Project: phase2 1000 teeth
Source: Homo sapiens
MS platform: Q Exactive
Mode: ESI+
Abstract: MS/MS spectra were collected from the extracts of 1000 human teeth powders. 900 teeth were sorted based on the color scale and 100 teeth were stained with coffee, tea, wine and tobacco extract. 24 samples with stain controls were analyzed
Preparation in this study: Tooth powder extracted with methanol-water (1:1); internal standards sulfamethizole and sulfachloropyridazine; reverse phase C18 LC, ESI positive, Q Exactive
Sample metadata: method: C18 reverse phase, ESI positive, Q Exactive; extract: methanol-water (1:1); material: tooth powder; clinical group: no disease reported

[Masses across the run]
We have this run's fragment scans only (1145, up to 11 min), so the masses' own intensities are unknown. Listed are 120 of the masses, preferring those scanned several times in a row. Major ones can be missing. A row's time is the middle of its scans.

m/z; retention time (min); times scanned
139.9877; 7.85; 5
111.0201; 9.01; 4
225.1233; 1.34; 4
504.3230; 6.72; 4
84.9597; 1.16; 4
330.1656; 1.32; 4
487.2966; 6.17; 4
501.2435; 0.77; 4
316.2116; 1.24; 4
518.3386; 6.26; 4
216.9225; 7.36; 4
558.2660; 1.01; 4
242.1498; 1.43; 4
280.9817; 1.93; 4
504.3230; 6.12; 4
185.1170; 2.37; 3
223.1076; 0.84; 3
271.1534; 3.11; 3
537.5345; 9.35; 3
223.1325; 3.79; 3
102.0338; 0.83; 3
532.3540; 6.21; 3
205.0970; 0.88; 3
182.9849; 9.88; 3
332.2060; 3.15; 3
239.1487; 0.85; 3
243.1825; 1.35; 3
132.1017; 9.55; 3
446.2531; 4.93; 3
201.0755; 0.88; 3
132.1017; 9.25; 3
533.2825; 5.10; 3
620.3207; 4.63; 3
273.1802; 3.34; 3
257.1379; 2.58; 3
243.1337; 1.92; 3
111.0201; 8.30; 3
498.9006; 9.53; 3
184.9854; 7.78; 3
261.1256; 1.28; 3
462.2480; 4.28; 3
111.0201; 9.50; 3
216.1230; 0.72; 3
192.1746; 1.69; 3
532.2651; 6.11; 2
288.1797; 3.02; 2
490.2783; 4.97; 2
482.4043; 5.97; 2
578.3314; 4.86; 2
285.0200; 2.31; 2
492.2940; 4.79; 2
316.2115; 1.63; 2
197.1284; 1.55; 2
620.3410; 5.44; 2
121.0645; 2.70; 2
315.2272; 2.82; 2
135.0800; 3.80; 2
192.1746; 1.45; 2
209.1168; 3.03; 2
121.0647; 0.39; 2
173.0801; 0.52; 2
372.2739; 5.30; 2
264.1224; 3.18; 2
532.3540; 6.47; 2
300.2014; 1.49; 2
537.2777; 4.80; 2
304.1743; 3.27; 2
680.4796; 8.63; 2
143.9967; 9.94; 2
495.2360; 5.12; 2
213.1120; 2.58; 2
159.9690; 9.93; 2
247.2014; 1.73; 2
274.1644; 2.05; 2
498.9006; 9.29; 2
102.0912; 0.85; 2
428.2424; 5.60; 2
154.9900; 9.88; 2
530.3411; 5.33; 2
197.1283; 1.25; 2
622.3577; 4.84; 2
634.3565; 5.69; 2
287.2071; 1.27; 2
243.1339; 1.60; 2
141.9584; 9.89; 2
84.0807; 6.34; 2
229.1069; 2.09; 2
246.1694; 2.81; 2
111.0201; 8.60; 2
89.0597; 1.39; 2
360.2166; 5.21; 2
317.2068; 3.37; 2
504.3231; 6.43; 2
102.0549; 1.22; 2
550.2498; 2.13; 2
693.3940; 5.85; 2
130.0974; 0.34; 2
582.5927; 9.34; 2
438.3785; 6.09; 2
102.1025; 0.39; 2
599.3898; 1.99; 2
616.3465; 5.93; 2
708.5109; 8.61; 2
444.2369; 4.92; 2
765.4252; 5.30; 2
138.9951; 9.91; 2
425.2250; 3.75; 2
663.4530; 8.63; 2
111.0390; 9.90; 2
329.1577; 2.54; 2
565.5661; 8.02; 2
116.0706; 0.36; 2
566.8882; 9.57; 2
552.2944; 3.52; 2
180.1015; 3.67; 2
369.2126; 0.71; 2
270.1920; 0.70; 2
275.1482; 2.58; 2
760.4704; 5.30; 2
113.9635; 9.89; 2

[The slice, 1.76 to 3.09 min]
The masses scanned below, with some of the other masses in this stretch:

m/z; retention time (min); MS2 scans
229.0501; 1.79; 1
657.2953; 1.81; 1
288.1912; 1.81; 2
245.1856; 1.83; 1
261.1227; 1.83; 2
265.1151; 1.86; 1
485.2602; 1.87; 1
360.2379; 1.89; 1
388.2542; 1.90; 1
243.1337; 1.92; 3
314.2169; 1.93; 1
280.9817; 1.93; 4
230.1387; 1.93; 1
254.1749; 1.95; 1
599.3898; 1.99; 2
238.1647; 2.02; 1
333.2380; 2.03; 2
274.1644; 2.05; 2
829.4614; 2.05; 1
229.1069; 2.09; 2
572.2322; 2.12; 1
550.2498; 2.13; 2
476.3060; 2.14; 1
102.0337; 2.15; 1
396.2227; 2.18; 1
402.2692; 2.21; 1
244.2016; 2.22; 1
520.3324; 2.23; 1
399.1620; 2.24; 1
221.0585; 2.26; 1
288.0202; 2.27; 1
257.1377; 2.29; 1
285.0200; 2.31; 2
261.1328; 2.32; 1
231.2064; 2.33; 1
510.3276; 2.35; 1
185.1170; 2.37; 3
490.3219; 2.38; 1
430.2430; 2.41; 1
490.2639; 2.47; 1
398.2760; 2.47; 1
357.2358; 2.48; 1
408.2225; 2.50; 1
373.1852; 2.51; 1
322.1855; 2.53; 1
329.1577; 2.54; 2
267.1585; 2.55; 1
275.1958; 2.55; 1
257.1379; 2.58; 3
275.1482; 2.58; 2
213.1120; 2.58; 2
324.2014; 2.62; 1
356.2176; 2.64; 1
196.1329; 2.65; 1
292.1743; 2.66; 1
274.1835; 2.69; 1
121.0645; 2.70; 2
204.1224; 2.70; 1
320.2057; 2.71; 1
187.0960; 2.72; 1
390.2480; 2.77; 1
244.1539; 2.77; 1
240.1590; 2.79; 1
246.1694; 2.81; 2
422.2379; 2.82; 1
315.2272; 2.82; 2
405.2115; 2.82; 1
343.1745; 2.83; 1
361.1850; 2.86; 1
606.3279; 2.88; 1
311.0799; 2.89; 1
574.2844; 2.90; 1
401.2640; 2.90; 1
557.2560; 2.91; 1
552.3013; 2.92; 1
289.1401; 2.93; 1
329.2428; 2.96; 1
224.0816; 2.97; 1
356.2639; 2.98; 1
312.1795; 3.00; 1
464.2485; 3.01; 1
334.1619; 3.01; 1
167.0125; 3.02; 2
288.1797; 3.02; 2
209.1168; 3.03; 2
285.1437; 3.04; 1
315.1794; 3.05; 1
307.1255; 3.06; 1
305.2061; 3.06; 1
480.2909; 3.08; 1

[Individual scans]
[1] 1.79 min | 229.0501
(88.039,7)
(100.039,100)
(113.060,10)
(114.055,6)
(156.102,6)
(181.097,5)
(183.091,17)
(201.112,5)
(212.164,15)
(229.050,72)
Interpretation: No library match. Formula: undetermined. By mass alone: 114.055 C5H8NO2+, 100.039 C4H6NO2+, 88.039 C3H6NO2+.

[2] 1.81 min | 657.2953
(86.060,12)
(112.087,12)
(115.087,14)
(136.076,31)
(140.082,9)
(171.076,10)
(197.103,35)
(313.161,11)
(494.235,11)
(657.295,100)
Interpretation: C30H41N8O9+; most likely C30H40N8O9 as [M+H]+. No structure assigned. Confidence 0.86.
Assigned peaks:
86.060 C4H8NO+
112.087 C5H10N3+
115.087 C5H11N2O+
136.076 C8H10NO+
140.082 C6H10N3O+
171.076 C7H11N2O3+
197.103 C8H13N4O2+
494.235 C21H32N7O7+
657.295 C30H41N8O9+ (precursor)
Possible structures for C30H40N8O9 [M+H]+ (probability):
CC(=O)NCC(=O)NCC(=O)NC(CCCNC(=N)N)C(=O)NC(Cc1ccc(O)cc1)C(=O)NC(Cc1ccc(O)cc1)C(=O)O (in silico) 10%
none of these 90%

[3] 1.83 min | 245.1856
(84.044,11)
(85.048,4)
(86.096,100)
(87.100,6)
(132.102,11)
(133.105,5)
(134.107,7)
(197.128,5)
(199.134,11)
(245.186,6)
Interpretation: Likely Leucylleucine, CC(C)CC(N)C(=O)NC(CC(C)C)C(=O)O or a close isomer (C12H24N2O3, [M+H]+). Confidence 0.82. Likely class: Carboxylic acids and derivatives.
Assigned peaks:
84.044 C4H6NO+
86.096 C5H12N+
132.102 C6H14NO2+
197.128 C10H17N2O2+
245.186 C12H25N2O3+ (precursor)
Possible structures for C12H24N2O3 [M+H]+ (probability):
Leucylleucine, CC(C)CC(N)C(=O)NC(CC(C)C)C(=O)O 23%
H-Leu-Ile-OH, CCC(C)C(NC(=O)C(N)CC(C)C)C(=O)O 11%
H-Ile-Leu-OH, CCC(C)C(N)C(=O)NC(CC(C)C)C(=O)O 6%
Isoleucylisoleucine, CCC(C)C(N)C(=O)NC(C(=O)O)C(C)CC 3%
none of these 57%

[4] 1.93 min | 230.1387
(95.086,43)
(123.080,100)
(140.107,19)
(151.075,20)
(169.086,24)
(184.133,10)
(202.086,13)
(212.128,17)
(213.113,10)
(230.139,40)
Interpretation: Ion formula C11H20NO4+; adduct and structure open. Confidence 0.99.
Assigned peaks:
95.086 C7H11+
123.080 C8H11O+
140.107 C8H14NO+
151.075 C9H11O2+
169.086 C9H13O3+
184.133 C10H18NO2+
212.128 C11H18NO3+
213.113 C11H17O4+
230.139 C11H20NO4+ (precursor)

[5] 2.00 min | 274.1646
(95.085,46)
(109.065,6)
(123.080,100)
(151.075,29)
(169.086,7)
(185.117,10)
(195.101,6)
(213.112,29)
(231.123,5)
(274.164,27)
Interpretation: Ion formula C13H24NO5+; adduct and structure open. Confidence 0.99.
Assigned peaks:
95.085 C7H11+
109.065 C7H9O+
123.080 C8H11O+
169.086 C9H13O3+
185.117 C10H17O3+
195.101 C11H15O3+
213.112 C11H17O4+
231.123 C11H19O5+
274.164 C13H24NO5+ (precursor)

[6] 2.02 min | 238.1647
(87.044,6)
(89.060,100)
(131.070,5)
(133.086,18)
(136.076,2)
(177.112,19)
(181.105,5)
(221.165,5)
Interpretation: Ion formula C10H24NO5+; adduct and structure open. Confidence 1.00.
Assigned peaks:
87.044 C4H7O2+
89.060 C4H9O2+
133.086 C6H13O3+
177.112 C8H17O4+
Possible structures (probability):
15-Crown-5, C1COCCOCCOCCOCCO1 as [M+NH4]+ 24%
2-[2-[2-[2-(2-aminoethoxy)ethoxy]ethoxy]ethoxy]ethanol, NCCOCCOCCOCCOCCO as [M+H]+ 15%
2-[2-[2-(2-ethenoxyethoxy)ethoxy]ethoxy]ethanol, C=COCCOCCOCCOCCO as [M+NH4]+ 13%
2-methyl-1,3,6,9,12-pentaoxacyclotetradecane, CC1OCCOCCOCCOCCO1 as [M+NH4]+ 6%
none of these 42%

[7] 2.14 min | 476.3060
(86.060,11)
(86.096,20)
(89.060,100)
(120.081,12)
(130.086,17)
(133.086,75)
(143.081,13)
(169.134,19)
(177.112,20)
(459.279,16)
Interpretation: Ion formula C20H46NO11+; adduct and structure open. Confidence 0.93. Likely class: Organooxygen compounds.
Assigned peaks:
89.060 C4H9O2+
133.086 C6H13O3+
177.112 C8H17O4+
459.279 C20H43O11+

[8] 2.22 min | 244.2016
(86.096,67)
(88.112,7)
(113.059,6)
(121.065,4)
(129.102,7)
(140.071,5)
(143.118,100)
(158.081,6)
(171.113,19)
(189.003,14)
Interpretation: C12H26N3O2+; most likely C12H25N3O2 as [M+H]+. No structure assigned. Confidence 0.74. Likely class: Carboxylic acids and derivatives.
Assigned peaks:
86.096 C5H12N+
88.112 C5H14N+
113.059 C6H9O2+
121.065 C8H9O+
129.102 C6H13N2O+
143.118 C7H15N2O+
171.113 C8H15N2O2+

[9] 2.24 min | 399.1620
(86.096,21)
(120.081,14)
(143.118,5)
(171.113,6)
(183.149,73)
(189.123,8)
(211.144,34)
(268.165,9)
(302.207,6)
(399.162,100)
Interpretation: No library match. Ranked ion formulas (unconfirmed): C15H23N6O7+, score 0.35. By mass alone: 171.113 C8H15N2O2+, 143.118 C7H15N2O+, 120.081 C8H10N+, 86.096 C5H12N+. Often a marker: 120.081 (phenylalanine immonium), 86.096 (leucine or isoleucine immonium); isomers are possible.

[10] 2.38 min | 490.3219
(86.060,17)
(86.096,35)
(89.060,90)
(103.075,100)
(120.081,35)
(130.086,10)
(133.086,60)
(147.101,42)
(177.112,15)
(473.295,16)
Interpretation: Ion formula C21H48NO11+; adduct and structure open. Confidence 1.00. Likely class: Organooxygen compounds.
Assigned peaks:
89.060 C4H9O2+
103.075 C5H11O2+
133.086 C6H13O3+
147.101 C7H15O3+
177.112 C8H17O4+
473.295 C21H45O11+

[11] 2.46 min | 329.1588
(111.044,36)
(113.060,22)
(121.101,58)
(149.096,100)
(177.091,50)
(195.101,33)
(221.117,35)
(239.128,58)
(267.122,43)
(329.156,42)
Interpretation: Formula only (level 4): ion C16H25O7+; adduct uncertain.
Assigned peaks:
111.044 C6H7O2+
113.060 C6H9O2+
121.101 C9H13+
149.096 C10H13O+
177.091 C11H13O2+
195.101 C11H15O3+
221.117 C13H17O3+
239.128 C13H19O4+
267.122 C14H19O5+
329.156 C16H25O7+ (precursor)

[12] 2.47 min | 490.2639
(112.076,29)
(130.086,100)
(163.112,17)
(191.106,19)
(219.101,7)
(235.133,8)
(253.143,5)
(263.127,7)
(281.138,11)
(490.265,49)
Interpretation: Ion formula C23H40NO10+; adduct and structure open. Confidence 0.94. Likely class: Carboxylic acids and derivatives.
Assigned peaks:
112.076 C6H10NO+
130.086 C6H12NO2+
163.112 C11H15O+
191.106 C12H15O2+
219.101 C13H15O3+
235.133 C14H19O3+
253.143 C14H21O4+
263.127 C15H19O4+
281.138 C15H21O5+
490.265 C23H40NO10+ (precursor)

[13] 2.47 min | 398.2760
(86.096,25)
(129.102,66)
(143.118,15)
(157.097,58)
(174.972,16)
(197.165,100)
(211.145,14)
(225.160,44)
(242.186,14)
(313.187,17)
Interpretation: C19H36N5O4+; most likely C19H35N5O4 as [M+H]+. No structure assigned. Confidence 0.77.
Assigned peaks:
86.096 C5H12N+
129.102 C6H13N2O+
143.118 C7H15N2O+
157.097 C7H13N2O2+
197.165 C11H21N2O+
211.145 C11H19N2O2+
225.160 C12H21N2O2+
242.186 C12H24N3O2+
313.187 C14H25N4O4+

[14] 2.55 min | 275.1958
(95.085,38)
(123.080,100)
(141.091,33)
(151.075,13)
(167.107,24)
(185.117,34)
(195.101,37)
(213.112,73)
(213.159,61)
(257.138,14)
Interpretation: C13H27N2O4+; most likely C13H26N2O4 as [M+H]+. No structure assigned. Confidence 0.87. Likely class: Carboxylic acids and derivatives. A better scan would help confirm this.
Assigned peaks:
95.085 C7H11+
123.080 C8H11O+
141.091 C8H13O2+
151.075 C9H11O2+
167.107 C10H15O2+
185.117 C10H17O3+
213.159 C11H21N2O2+

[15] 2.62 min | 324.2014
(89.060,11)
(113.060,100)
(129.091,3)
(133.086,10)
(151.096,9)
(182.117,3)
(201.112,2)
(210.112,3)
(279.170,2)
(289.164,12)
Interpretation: Best ion formula, uncertain: C14H30NO7+. This ion alone may not settle the call. Confidence 0.76.
Assigned peaks:
89.060 C4H9O2+
113.060 C6H9O2+
133.086 C6H13O3+
151.096 C6H15O4+
289.164 C14H25O6+

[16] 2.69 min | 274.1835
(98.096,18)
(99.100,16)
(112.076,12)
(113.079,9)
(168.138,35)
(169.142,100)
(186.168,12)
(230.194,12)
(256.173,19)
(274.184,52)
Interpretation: Best ion formula, uncertain: C13H25N2O4+. The selected precursor is its M+1 isotope peak.

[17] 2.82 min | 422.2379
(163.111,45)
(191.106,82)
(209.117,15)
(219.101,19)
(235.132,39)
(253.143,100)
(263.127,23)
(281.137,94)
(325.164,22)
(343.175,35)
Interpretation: C19H36NO9+; most likely C19H32O9 as [M+NH4]+. No structure assigned. Much of the strong signal is not assigned to this ion.

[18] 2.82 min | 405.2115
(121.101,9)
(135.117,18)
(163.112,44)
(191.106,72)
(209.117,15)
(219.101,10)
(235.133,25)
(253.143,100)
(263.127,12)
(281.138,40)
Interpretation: Comes out with scan 17, and the two masses fit one molecule, C19H32O9, as [M+NH4]+ there and [M+H]+ here. So this ion is probably C19H33O9+.
Assigned peaks:
121.101 C9H13+
135.117 C10H15+
163.112 C11H15O+
191.106 C12H15O2+
209.117 C12H17O3+
219.101 C13H15O3+
253.143 C14H21O4+

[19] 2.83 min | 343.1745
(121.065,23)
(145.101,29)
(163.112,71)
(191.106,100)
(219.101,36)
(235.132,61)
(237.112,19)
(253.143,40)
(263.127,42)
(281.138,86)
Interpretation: Ion formula C17H27O7+; adduct and structure open. Confidence 1.00.
Assigned peaks:
121.065 C8H9O+
145.101 C11H13+
163.112 C11H15O+
191.106 C12H15O2+
235.132 C14H19O3+
237.112 C13H17O4+
253.143 C14H21O4+
263.127 C15H19O4+
281.138 C15H21O5+

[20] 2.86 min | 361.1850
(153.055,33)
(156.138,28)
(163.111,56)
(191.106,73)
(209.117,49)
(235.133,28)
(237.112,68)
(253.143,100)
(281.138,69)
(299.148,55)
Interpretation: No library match. Formula: undetermined. By mass alone: 163.111 C11H15O+, 156.138 C9H18NO+, 153.055 C8H9O3+.

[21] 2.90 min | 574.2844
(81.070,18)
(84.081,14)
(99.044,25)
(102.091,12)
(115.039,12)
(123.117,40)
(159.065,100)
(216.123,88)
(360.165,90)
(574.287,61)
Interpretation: Best ion formula, uncertain: C27H44NO12+. Confidence 0.78.
Assigned peaks:
81.070 C6H9+
84.081 C5H10N+
99.044 C5H7O2+
102.091 C5H12NO+
115.039 C5H7O3+
123.117 C9H15+
159.065 C7H11O4+
216.123 C10H18NO4+
360.165 C16H26NO8+
574.287 C27H44NO12+ (precursor)

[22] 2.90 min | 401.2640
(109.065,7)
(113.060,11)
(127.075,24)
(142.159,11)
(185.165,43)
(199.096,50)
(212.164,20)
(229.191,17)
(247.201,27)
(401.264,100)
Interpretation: C20H37N2O6+; most likely C20H36N2O6 as [M+H]+. No structure assigned. Confidence 0.90.
Assigned peaks:
109.065 C7H9O+
113.060 C6H9O2+
127.075 C7H11O2+
142.159 C9H20N+
185.165 C10H21N2O+
199.096 C10H15O4+
212.164 C12H22NO2+
229.191 C12H25N2O2+
247.201 C12H27N2O3+
401.264 C20H37N2O6+ (precursor)

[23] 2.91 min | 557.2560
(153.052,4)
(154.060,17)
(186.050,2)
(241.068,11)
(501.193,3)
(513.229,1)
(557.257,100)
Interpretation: Best ion formula, uncertain: C27H41O12+. This ion alone may not settle the call.

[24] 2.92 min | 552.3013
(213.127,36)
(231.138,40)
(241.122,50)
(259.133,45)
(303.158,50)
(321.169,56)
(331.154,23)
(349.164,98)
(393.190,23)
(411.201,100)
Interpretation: C26H42N5O8+; most likely C26H41N5O8 as [M+H]+. No structure assigned. A better scan would help confirm this. Confidence 0.78.
Assigned peaks:
213.127 C15H17O+
231.138 C15H19O2+
241.122 C16H17O2+
259.133 C16H19O3+
303.158 C18H23O4+
321.169 C18H25O5+
331.154 C19H23O5+
349.164 C19H25O6+
393.190 C21H29O7+
411.201 C21H31O8+

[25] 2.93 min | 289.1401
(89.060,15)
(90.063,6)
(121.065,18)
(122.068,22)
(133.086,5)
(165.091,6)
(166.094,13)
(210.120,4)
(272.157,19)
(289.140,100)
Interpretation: Best ion formula, uncertain: C15H22NaO4+. This ion alone may not settle the call.

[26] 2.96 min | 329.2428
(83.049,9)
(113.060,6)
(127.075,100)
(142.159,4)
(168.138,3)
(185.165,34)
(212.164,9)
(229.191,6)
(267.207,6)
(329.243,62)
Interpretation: Best ion formula, uncertain: C17H33N2O4+. Confidence 0.85.
Assigned peaks:
83.049 C5H7O+
113.060 C6H9O2+
127.075 C7H11O2+
185.165 C10H21N2O+
212.164 C12H22NO2+
229.191 C12H25N2O2+
267.207 C15H27N2O2+
329.243 C17H33N2O4+ (precursor)

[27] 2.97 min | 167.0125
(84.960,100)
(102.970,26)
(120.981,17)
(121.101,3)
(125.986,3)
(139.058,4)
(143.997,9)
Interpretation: Reads as inorganic or metal-containing ion. Confidence 0.80.

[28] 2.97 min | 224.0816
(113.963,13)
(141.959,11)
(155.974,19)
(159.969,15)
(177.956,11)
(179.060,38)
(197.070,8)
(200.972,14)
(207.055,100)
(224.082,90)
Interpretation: Tentatively phenazine-1-carboxamide, NC(=O)c1cccc2nc3ccccc3nc12 (C13H9N3O, [M+H]+). A better scan would help confirm this. Confidence 0.61.
Assigned peaks:
179.060 C12H7N2+
197.070 C12H9N2O+
207.055 C13H7N2O+
224.082 C13H10N3O+ (precursor)
Possible structures for C13H9N3O [M+H]+ (probability):
phenazine-1-carboxamide, NC(=O)c1cccc2nc3ccccc3nc12 61%
none of these 39%

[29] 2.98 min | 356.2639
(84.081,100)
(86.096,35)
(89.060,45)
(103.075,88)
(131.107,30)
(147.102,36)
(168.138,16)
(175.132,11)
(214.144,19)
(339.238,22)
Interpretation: Best ion formula, uncertain: C16H38NO7+. This spectrum alone may not be enough to confirm it. Confidence 0.66.
Assigned peaks:
89.060 C4H9O2+
103.075 C5H11O2+
131.107 C7H15O2+
147.102 C7H15O3+
168.138 C10H18NO+
175.132 C9H19O3+
339.238 C16H35O7+

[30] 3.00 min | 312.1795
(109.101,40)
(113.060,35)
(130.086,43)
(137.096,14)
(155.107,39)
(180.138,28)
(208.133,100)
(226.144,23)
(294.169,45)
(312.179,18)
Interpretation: C16H26NO5+; most likely C16H25NO5 as [M+H]+. No structure assigned. Confidence 0.86. Likely class: Carboxylic acids and derivatives.
Assigned peaks:
109.101 C8H13+
113.060 C6H9O2+
130.086 C6H12NO2+
137.096 C9H13O+
155.107 C9H15O2+
180.138 C11H18NO+
208.133 C12H18NO2+
226.144 C12H20NO3+
294.169 C16H24NO4+
312.179 C16H26NO5+ (precursor)

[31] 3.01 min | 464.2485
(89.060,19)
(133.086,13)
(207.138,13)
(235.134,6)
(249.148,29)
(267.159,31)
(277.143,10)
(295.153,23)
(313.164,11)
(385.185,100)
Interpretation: C21H38NO10+; most likely C21H34O10 as [M+NH4]+. No structure assigned. Confidence 0.96.
Assigned peaks:
89.060 C4H9O2+
133.086 C6H13O3+
207.138 C13H19O2+
249.148 C15H21O3+
267.159 C15H23O4+
313.164 C16H25O6+
385.185 C19H29O8+

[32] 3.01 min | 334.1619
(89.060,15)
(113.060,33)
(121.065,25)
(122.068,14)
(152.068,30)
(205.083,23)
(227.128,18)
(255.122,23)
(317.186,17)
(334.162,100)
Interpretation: Elutes with scan 30, and together they fit one molecule, C16H25NO5, as [M+H]+ there and [M+Na]+ here. The ion is then C16H25NNaO5+.
Assigned peaks:
89.060 C4H9O2+
113.060 C6H9O2+
121.065 C8H9O+
152.068 C6H11NNaO2+
205.083 C10H14NaO3+
227.128 C12H19O4+
255.122 C13H19O5+
334.162 C16H25NNaO5+ (precursor)

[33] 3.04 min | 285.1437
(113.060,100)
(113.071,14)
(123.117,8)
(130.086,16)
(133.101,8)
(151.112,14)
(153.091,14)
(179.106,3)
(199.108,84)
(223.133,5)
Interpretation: C13H21N2O5+; most likely C13H20N2O5 as [M+H]+. No structure assigned. Confidence 0.89. Likely class: Carboxylic acids and derivatives.
Assigned peaks:
113.060 C6H9O2+
113.071 C5H9N2O+
123.117 C9H15+
130.086 C6H12NO2+
133.101 C10H13+
151.112 C10H15O+
153.091 C9H13O2+
199.108 C9H15N2O3+
Possible structures for C13H20N2O5 [M+H]+ (probability):
C=C(C)C(=O)OCCNC(=O)NCCOC(=O)C(=C)C 50%
none of these 50%

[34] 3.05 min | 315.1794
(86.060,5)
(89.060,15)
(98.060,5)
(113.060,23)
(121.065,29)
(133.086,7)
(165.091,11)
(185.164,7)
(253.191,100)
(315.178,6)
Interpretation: Ion formula C16H27O6+; adduct and structure open. A better scan would help confirm this. Much of the strong signal is not assigned to this ion.

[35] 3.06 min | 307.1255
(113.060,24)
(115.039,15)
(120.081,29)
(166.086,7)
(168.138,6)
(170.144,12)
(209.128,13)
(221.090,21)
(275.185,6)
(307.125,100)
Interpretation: Comes out with scan 33, and the two masses fit one molecule, C13H20N2O5, as [M+H]+ there and [M+Na]+ here. So this ion is probably C13H20N2NaO5+.
Assigned peaks:
113.060 C6H9O2+
115.039 C5H7O3+
120.081 C8H10N+
166.086 C9H12NO2+
168.138 C10H18NO+
209.128 C11H17N2O2+
221.090 C9H14N2NaO3+
307.125 C13H20N2NaO5+ (precursor)
Possible structures for C13H20N2O5 [M+Na]+ (probability):
C=C(C)C(=O)OCCN(CCOC(=O)C(=C)C)C(N)=O 17%
C=C(C)C(=O)OCCNC(=O)NCCOC(=O)C(=C)C 15%
none of these 68%

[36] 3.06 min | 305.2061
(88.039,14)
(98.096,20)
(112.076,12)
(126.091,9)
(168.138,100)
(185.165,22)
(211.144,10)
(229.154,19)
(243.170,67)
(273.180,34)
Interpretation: C14H29N2O5+; most likely C14H28N2O5 as [M+H]+. No structure assigned. Confidence 0.72. Likely class: Carboxylic acids and derivatives.
Assigned peaks:
88.039 C3H6NO2+
98.096 C6H12N+
112.076 C6H10NO+
126.091 C7H12NO+
168.138 C10H18NO+
185.165 C10H21N2O+
211.144 C11H19N2O2+
229.154 C11H21N2O3+
243.170 C12H23N2O3+
273.180 C13H25N2O4+

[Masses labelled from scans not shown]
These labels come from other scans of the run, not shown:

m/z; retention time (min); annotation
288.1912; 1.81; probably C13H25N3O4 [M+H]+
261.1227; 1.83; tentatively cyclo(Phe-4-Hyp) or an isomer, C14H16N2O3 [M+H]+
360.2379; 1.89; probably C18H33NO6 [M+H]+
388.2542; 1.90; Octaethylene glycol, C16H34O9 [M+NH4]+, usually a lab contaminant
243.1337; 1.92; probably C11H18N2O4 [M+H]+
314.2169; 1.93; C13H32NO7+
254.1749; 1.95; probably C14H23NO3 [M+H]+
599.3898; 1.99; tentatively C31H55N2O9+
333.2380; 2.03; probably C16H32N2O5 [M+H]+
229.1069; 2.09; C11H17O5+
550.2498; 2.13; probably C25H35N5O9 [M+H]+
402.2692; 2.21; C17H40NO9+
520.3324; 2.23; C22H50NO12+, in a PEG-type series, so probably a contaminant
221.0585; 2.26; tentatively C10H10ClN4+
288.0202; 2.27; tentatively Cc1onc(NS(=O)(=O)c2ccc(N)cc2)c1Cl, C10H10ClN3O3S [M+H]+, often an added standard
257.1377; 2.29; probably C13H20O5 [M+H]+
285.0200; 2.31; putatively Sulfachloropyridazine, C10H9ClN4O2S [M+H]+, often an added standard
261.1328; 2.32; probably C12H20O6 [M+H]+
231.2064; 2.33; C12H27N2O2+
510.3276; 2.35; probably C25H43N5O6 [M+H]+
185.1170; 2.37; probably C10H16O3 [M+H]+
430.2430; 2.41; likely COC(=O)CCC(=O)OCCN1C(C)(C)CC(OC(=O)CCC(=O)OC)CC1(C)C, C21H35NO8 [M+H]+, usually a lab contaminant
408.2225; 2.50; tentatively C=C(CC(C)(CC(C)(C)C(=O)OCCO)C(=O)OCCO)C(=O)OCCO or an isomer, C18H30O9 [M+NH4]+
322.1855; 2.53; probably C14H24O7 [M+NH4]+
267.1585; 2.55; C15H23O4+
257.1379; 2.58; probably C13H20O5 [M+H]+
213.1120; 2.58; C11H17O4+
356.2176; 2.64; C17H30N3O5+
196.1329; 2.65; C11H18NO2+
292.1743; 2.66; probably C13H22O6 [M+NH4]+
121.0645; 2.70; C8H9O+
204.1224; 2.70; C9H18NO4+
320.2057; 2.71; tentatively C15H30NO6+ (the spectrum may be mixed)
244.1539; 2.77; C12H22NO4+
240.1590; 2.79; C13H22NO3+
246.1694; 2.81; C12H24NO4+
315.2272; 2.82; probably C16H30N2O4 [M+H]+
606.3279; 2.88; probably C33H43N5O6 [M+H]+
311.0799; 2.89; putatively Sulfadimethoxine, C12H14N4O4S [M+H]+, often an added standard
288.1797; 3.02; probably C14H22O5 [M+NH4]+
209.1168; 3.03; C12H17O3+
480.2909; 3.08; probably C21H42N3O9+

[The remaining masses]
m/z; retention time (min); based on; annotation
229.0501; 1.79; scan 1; unassigned
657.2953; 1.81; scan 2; probably C30H40N8O9 [M+H]+
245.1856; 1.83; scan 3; likely Leucylleucine or an isomer, C12H24N2O3 [M+H]+
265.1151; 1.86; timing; probably [M+Na]+ of the molecule that gives 243.1337 (C11H18N2O4)
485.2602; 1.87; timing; probably [2M+H]+ of the molecule that gives 243.1337 (C11H18N2O4)
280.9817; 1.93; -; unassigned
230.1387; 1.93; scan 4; C11H20NO4+
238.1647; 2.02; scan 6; C10H24NO5+
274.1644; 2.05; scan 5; C13H24NO5+
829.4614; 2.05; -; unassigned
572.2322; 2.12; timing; probably [M+Na]+ of the molecule that gives 550.2498 (C25H35N5O9)
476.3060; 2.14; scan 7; C20H46NO11+, in a PEG-type series, so probably a contaminant
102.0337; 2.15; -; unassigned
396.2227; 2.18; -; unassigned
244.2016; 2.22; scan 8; probably C12H25N3O2 [M+H]+
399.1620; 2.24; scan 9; unassigned
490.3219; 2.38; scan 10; C21H48NO11+
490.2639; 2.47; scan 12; C23H40NO10+
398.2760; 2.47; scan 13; probably C19H35N5O4 [M+H]+
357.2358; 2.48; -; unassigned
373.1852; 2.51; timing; probably [M+H-H2O]+ of the molecule that gives 408.2225 (C18H30O9)
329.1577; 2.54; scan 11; C16H25O7+
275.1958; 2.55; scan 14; probably C13H26N2O4 [M+H]+
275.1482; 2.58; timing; probably [M+H]+ of the molecule that gives 292.1743 (C13H22O6)
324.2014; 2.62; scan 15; tentatively C14H30NO7+
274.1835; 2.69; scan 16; perhaps an isotope peak of C13H25N2O4+
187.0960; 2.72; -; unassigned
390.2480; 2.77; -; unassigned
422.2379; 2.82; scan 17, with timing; probably [M+NH4]+ of the molecule that gives 405.2115 (C19H32O9)
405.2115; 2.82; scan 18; probably C19H32O9 [M+H]+
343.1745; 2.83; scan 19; C17H27O7+
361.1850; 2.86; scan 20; unassigned
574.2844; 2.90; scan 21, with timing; tentatively C27H44NO12+, though it may just be [M+Na]+ of the molecule that gives 552.3013 (C26H41N5O8)
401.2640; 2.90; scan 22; probably C20H36N2O6 [M+H]+
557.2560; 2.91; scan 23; tentatively C27H41O12+
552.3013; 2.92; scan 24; probably C26H41N5O8 [M+H]+
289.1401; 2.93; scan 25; tentatively C15H22NaO4+
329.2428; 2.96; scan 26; tentatively C17H33N2O4+
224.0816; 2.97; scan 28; tentatively phenazine-1-carboxamide, C13H9N3O [M+H]+
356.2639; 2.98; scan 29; tentatively C16H38NO7+
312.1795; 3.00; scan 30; probably C16H25NO5 [M+H]+
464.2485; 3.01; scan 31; probably C21H34O10 [M+NH4]+
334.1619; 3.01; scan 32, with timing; probably [M+Na]+ of the molecule that gives 312.1795 (C16H25NO5)
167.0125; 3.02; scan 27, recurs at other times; probably an inorganic or metal-containing ion (perhaps background, or a peak's tail)
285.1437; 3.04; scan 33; probably C13H20N2O5 [M+H]+
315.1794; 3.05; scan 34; probably C16H27O6+ (the spectrum may be mixed)
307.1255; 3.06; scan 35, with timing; probably [M+Na]+ of the molecule that gives 285.1437 (C13H20N2O5)
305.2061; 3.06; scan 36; probably C14H28N2O5 [M+H]+

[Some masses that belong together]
- At 1.92 min, 3 masses probably come from one molecule, C11H18N2O4: 243.1337 [M+H]+, 265.1151 [M+Na]+ and 485.2602 [2M+H]+.
- At 2.13 min, 2 masses probably come from one molecule, C25H35N5O9: 550.2498 [M+H]+ and 572.2322 [M+Na]+.
- At 2.50 min, 2 masses probably come from one molecule, tentatively C=C(CC(C)(CC(C)(C)C(=O)OCCO)C(=O)OCCO)C(=O)OCCO or an isomer (C18H30O9): 408.2225 [M+NH4]+ and 373.1852 [M+H-H2O]+.
- At 2.66 min, 2 masses probably come from one molecule, C13H22O6: 292.1743 [M+NH4]+ and 275.1482 [M+H]+.
- At 2.82 min, 2 masses probably come from one molecule, C19H32O9: 405.2115 [M+H]+ and 422.2379 [M+NH4]+.
- At 3.00 min, 2 masses probably come from one molecule, C16H25NO5: 312.1795 [M+H]+ and 334.1619 [M+Na]+.
- At 3.04 min, 2 masses probably come from one molecule, C13H20N2O5: 285.1437 [M+H]+ and 307.1255 [M+Na]+.